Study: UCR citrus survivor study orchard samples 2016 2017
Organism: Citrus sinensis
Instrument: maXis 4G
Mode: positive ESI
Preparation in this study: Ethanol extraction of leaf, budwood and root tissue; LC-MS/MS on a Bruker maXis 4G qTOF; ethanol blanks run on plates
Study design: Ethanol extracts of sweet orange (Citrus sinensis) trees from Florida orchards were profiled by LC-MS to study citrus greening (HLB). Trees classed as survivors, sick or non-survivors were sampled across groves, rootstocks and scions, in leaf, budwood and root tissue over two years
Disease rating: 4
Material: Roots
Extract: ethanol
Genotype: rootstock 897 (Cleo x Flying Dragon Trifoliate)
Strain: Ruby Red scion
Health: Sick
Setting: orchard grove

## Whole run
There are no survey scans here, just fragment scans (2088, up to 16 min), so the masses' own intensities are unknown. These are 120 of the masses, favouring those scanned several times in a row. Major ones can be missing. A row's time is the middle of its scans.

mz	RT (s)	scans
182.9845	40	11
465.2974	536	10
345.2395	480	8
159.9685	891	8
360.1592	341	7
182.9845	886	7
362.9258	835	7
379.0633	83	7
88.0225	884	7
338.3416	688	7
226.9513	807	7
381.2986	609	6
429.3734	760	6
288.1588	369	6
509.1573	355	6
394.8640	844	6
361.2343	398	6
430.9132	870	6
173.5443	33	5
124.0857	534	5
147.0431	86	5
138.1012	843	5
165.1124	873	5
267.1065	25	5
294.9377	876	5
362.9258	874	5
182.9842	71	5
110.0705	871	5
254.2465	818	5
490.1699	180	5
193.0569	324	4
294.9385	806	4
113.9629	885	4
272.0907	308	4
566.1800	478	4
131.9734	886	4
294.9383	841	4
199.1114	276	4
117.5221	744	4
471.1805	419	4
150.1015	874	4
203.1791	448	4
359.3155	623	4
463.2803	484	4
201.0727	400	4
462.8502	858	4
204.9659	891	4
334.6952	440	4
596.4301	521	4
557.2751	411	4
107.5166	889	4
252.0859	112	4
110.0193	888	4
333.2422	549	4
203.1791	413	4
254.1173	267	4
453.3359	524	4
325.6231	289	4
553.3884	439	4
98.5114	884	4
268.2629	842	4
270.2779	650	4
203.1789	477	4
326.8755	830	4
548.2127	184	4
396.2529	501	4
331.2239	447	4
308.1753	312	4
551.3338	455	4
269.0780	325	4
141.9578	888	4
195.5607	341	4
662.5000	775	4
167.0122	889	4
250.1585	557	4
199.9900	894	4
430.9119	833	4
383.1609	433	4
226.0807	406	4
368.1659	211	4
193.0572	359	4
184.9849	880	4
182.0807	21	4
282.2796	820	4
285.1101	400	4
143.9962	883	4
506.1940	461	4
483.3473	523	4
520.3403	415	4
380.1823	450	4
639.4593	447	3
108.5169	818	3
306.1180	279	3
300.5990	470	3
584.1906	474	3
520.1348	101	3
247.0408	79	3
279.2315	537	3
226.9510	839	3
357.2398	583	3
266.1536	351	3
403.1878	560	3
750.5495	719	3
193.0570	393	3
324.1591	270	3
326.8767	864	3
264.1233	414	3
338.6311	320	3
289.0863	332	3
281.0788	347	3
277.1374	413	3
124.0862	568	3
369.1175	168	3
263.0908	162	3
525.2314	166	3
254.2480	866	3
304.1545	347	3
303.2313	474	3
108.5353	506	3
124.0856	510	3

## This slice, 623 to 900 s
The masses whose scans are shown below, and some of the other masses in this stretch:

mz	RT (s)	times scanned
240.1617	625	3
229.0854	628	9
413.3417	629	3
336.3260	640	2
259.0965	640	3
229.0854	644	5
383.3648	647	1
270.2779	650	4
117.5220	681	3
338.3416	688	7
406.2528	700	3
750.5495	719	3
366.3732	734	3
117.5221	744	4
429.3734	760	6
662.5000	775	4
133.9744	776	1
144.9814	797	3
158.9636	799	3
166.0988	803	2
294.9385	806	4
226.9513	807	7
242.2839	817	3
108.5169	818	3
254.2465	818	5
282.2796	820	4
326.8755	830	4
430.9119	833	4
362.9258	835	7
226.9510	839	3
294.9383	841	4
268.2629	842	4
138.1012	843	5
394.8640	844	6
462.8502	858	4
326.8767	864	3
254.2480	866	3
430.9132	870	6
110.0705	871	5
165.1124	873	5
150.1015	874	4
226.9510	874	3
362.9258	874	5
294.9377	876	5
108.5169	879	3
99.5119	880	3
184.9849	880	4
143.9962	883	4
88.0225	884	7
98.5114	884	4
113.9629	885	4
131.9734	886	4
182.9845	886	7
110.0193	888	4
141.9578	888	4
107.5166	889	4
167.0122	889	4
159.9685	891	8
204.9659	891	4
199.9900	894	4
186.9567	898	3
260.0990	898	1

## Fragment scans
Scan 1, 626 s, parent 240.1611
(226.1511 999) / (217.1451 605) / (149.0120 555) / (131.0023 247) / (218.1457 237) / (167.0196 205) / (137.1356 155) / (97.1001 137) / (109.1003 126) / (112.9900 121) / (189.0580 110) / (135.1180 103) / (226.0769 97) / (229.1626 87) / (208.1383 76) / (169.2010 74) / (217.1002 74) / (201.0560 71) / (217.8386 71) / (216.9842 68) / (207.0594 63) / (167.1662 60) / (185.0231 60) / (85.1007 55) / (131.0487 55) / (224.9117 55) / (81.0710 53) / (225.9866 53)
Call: Small ions: 135.1180 C10H15+, 85.1007 C6H13+, 81.0710 C6H9+. Formula: undetermined. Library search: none.

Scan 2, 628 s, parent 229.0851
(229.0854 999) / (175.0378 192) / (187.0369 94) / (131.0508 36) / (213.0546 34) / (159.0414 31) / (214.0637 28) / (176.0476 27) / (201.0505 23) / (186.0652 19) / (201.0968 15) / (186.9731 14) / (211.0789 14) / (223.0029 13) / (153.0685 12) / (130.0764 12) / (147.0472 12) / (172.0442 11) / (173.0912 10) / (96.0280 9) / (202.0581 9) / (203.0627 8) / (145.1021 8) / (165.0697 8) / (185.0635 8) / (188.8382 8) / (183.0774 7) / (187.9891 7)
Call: Ion C14H13O3+, likely [M+H]+ of C14H12O3; structure open. (p = 0.80). Likely class: Coumarins and derivatives. This scan alone may not settle the call.
Structure candidates for C14H12O3 [M+H]+, most likely first:
  Seselin, CC1(C)C=Cc2c(ccc3ccc(=O)oc23)O1, p=0.08
  angenomalin, C=C(C)C1Cc2c(ccc3ccc(=O)oc23)O1, p=0.07
  something else, p=0.85
Fragment ions:
  m/z 145.1021 C11H13+ (loss of C3O3)
  m/z 153.0685 C12H9+ (loss of C2H4O3)
  m/z 165.0697 C13H9+ (loss of CH2O2 + H2O)
  m/z 175.0378 C10H7O3+ (loss of C4H6)
  m/z 213.0546 C13H9O3+ (loss of CH4)
  m/z 229.0854 C14H13O3+ (precursor)

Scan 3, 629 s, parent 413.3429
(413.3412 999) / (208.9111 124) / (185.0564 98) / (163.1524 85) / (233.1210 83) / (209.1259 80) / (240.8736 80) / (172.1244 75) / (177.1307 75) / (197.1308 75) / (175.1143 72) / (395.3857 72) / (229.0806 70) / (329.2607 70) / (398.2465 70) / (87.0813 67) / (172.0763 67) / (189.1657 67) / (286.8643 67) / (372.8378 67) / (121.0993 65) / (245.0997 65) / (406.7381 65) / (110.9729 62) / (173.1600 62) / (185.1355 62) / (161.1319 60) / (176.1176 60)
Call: Ion formula probably C28H45O2+. This scan alone may not settle the call.

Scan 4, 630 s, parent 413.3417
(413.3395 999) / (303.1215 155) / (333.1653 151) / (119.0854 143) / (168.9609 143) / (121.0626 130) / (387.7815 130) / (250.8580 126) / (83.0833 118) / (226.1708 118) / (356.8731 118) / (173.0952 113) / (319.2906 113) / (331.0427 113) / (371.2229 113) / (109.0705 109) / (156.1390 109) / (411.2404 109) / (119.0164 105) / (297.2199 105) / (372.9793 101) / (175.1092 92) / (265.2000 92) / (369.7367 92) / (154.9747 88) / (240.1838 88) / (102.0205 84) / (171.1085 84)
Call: Ion formula probably C28H45O2+. This scan alone may not settle the call. Much of the strong signal is not assigned to this ion.

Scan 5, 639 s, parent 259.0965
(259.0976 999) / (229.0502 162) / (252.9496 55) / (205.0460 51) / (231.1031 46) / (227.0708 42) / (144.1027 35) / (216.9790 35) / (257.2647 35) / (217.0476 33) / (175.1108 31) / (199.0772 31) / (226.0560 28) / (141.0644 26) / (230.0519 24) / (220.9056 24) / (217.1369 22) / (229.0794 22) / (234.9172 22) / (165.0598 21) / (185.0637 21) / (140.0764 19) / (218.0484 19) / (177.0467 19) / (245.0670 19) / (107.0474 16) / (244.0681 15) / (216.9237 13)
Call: Composition C15H15O4+; not identified further.

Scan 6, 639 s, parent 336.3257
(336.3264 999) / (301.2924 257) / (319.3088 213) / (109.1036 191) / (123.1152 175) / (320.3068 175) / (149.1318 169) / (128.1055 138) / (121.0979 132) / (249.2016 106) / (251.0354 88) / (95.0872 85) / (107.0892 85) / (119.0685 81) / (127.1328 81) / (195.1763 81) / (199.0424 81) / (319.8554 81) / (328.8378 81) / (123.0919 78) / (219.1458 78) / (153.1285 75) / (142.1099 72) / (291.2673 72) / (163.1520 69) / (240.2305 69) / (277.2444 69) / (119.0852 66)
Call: Composition C22H42NO+; not identified further. This scan alone may not settle the call.

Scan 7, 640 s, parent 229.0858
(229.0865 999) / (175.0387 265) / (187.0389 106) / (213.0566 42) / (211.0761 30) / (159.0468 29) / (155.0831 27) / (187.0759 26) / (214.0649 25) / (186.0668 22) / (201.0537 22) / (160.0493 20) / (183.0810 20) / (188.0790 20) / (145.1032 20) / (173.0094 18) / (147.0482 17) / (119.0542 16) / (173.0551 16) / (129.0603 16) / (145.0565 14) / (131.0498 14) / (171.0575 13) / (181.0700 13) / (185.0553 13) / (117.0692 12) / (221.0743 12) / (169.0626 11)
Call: Ion C14H13O3+, likely [M+H]+ of C14H12O3; structure open. (p = 0.80). Likely class: Coumarins and derivatives. This scan alone may not settle the call.
Structure candidates for C14H12O3 [M+H]+, most likely first:
  Seselin, CC1(C)C=Cc2c(ccc3ccc(=O)oc23)O1, p=0.08
  angenomalin, C=C(C)C1Cc2c(ccc3ccc(=O)oc23)O1, p=0.07
  something else, p=0.85
Fragment ions:
  m/z 117.0692 C9H9+
  m/z 131.0498 C9H7O+ (loss of C5H6O2)
  m/z 175.0387 C10H7O3+ (loss of C4H6)
  m/z 183.0810 C13H11O+ (loss of CH2O2)
  m/z 187.0389 C11H7O3+ (loss of C3H6)
  m/z 187.0759 C12H11O2+ (loss of C2H2O)
  m/z 201.0537 C12H9O3+ (loss of C2H4)
  m/z 211.0761 C14H11O2+ (loss of H2O)
  m/z 229.0865 C14H13O3+ (precursor)

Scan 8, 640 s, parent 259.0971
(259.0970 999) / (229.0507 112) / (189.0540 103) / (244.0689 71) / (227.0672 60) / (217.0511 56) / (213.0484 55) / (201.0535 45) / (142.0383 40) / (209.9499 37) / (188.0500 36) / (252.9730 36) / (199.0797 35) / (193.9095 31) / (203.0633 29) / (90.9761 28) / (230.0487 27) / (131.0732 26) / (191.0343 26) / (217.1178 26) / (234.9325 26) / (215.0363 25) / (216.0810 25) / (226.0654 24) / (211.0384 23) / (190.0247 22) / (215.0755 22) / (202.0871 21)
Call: [M+H]+ of C15H14O4; a weak lead is Xanthoxyletin, COc1c2c(cc3oc(=O)ccc13)OC(C)(C)C=C2 or something close to it.

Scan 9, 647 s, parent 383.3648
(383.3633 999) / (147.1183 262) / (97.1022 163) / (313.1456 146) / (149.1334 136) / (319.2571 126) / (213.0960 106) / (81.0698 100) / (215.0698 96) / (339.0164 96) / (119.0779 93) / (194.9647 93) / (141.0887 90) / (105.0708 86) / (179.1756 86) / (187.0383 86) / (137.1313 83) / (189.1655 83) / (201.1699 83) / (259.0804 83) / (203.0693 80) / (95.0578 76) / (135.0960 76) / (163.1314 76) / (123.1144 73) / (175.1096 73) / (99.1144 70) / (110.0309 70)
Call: Small ions: 163.1314 C8H19O3+, 149.1334 C11H17+, 105.0708 C8H9+, 97.1022 C7H13+, 81.0698 C6H9+. Formula: undetermined. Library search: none.

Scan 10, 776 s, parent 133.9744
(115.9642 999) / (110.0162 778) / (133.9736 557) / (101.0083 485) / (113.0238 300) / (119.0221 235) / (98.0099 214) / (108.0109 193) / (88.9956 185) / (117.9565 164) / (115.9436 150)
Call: Probably not a sample metabolite as such: nickel adduct ion, NiC2H6NO2+. (p = 0.84)

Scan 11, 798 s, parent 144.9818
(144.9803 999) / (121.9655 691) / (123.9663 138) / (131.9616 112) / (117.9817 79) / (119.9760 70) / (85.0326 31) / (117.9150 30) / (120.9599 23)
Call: Likely inorganic or metal-containing ion. (p = 0.80)

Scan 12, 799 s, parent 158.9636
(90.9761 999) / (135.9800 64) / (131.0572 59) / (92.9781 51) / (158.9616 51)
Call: Likely salt cluster ion. This scan alone may not settle the call. (p = 0.95)

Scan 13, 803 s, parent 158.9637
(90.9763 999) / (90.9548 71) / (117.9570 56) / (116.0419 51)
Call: Likely salt cluster ion. This scan alone may not settle the call. (p = 0.95)

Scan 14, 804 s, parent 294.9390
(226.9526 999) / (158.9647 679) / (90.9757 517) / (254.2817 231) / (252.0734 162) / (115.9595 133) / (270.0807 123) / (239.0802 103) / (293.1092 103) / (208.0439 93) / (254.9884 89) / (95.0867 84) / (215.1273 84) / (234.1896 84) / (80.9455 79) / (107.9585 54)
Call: Likely salt cluster ion. (p = 0.80)

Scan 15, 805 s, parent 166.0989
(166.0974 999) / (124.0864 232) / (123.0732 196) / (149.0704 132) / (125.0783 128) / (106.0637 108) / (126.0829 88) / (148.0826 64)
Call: Ion formula probably C8H12N3O+. This scan alone may not settle the call.

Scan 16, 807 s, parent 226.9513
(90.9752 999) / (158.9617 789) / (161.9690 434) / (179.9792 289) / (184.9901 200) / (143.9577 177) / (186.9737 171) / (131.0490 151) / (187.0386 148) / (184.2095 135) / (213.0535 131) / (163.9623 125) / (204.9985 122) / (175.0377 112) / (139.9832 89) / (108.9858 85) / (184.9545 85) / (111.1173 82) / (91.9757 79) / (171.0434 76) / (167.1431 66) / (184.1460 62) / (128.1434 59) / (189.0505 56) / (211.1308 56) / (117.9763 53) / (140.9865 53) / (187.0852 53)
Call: Likely salt cluster ion. This scan alone may not settle the call. (p = 0.78)

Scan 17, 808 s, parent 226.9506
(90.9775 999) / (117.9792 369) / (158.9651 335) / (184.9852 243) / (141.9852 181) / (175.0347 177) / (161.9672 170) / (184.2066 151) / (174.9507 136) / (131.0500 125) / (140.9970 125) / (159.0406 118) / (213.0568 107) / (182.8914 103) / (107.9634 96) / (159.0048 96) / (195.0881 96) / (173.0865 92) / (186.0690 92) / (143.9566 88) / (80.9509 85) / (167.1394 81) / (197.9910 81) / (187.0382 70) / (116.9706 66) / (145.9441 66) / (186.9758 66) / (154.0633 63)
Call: Likely salt cluster ion. This scan alone may not settle the call. (p = 0.78)

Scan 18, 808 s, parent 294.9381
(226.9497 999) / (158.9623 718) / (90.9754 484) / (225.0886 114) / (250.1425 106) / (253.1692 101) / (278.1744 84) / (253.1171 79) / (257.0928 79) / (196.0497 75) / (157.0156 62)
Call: Likely salt cluster ion. (p = 0.97)

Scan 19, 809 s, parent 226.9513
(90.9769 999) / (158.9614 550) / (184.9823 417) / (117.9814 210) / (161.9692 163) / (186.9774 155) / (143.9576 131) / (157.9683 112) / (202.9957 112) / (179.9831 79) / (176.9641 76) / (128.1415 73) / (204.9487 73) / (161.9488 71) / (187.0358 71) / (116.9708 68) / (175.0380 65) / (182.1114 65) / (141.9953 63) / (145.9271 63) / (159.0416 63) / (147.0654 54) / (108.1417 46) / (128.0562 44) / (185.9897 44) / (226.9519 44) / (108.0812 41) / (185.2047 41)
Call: Likely salt cluster ion. (p = 0.80)

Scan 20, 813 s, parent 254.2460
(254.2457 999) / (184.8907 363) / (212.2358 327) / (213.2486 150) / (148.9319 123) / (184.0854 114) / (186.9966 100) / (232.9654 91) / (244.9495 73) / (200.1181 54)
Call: Ion formula probably C16H32NO+. This scan alone may not settle the call.

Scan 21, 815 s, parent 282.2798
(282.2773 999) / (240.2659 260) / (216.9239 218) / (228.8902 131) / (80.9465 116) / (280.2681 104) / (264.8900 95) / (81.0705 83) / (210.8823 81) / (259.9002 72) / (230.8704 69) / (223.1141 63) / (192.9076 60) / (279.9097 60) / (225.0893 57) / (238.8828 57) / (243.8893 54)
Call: Ion formula probably C18H36NO+. This scan alone may not settle the call.

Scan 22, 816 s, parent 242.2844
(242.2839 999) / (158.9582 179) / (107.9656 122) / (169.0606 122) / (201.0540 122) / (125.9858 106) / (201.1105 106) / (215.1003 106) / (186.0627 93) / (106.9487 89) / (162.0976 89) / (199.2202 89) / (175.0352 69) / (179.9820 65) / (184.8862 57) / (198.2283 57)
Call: Ion formula probably C16H36N+.

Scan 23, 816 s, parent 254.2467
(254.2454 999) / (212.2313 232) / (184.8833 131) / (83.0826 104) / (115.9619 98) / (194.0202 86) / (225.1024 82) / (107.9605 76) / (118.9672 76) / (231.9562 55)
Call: Ion formula probably C16H32NO+. This scan alone may not settle the call.

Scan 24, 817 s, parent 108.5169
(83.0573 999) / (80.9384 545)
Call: Likely inorganic or metal-containing ion. This scan alone may not settle the call. (p = 0.54)

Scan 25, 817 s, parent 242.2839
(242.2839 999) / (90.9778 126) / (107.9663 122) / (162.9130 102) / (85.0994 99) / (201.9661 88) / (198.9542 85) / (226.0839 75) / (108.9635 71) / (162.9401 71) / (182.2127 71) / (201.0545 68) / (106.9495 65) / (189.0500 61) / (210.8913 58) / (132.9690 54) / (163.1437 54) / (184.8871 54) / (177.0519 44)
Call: Ion formula probably C16H36N+.

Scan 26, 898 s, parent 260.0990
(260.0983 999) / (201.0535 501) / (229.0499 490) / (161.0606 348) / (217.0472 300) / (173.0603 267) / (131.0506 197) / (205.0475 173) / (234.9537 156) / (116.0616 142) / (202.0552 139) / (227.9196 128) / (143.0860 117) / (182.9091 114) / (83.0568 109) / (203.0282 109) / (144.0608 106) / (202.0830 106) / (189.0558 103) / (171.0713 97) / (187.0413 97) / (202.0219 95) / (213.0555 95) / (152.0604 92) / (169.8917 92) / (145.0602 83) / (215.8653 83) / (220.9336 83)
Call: Ion formula probably C15H15O4+. What was isolated is the M+1 isotope of that ion.

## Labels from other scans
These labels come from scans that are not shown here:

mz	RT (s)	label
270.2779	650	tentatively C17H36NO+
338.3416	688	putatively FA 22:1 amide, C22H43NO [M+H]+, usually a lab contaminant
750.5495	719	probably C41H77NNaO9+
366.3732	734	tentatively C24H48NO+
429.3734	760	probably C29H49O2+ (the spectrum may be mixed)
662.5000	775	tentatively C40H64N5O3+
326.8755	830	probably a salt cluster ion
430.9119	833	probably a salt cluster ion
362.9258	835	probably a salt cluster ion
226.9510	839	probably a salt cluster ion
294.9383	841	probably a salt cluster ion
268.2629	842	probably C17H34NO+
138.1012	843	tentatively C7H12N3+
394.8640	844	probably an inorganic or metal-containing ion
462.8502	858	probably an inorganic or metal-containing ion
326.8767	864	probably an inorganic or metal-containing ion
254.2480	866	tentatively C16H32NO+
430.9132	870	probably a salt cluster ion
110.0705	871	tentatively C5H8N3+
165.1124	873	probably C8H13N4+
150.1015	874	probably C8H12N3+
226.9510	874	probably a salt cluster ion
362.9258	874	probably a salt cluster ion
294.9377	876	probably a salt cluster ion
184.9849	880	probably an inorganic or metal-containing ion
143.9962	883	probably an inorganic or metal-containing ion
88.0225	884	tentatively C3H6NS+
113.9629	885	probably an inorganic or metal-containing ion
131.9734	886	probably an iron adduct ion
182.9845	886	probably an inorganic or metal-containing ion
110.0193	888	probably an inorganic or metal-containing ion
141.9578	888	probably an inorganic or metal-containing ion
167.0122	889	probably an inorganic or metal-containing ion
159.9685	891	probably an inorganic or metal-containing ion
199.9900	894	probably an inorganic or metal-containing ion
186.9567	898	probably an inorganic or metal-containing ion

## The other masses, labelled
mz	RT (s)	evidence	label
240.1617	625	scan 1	not assigned
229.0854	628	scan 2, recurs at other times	probably C14H12O3 [M+H]+ (perhaps background, or a peak's tail)
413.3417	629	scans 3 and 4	tentatively C28H45O2+
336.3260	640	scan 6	probably C22H42NO+
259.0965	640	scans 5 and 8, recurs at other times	tentatively Xanthoxyletin or an isomer, C15H14O4 [M+H]+ (perhaps background, or a peak's tail)
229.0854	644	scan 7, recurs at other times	probably C14H12O3 [M+H]+ (perhaps background, or a peak's tail)
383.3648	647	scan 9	not assigned
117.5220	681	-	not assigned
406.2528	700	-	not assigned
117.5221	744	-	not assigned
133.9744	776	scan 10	probably a nickel adduct ion
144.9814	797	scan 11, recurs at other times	probably an inorganic or metal-containing ion (perhaps background, or a peak's tail)
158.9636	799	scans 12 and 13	probably a salt cluster ion
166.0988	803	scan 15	tentatively C8H12N3O+
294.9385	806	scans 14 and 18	probably a salt cluster ion
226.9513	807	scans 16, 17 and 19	probably a salt cluster ion
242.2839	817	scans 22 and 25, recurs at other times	tentatively C16H36N+ (perhaps background, or a peak's tail)
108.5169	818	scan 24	probably an inorganic or metal-containing ion
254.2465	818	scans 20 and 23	tentatively C16H32NO+
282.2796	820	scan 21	tentatively C18H36NO+
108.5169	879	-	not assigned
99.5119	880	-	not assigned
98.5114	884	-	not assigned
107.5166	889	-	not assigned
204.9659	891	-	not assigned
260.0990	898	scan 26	perhaps an isotope peak of C15H15O4+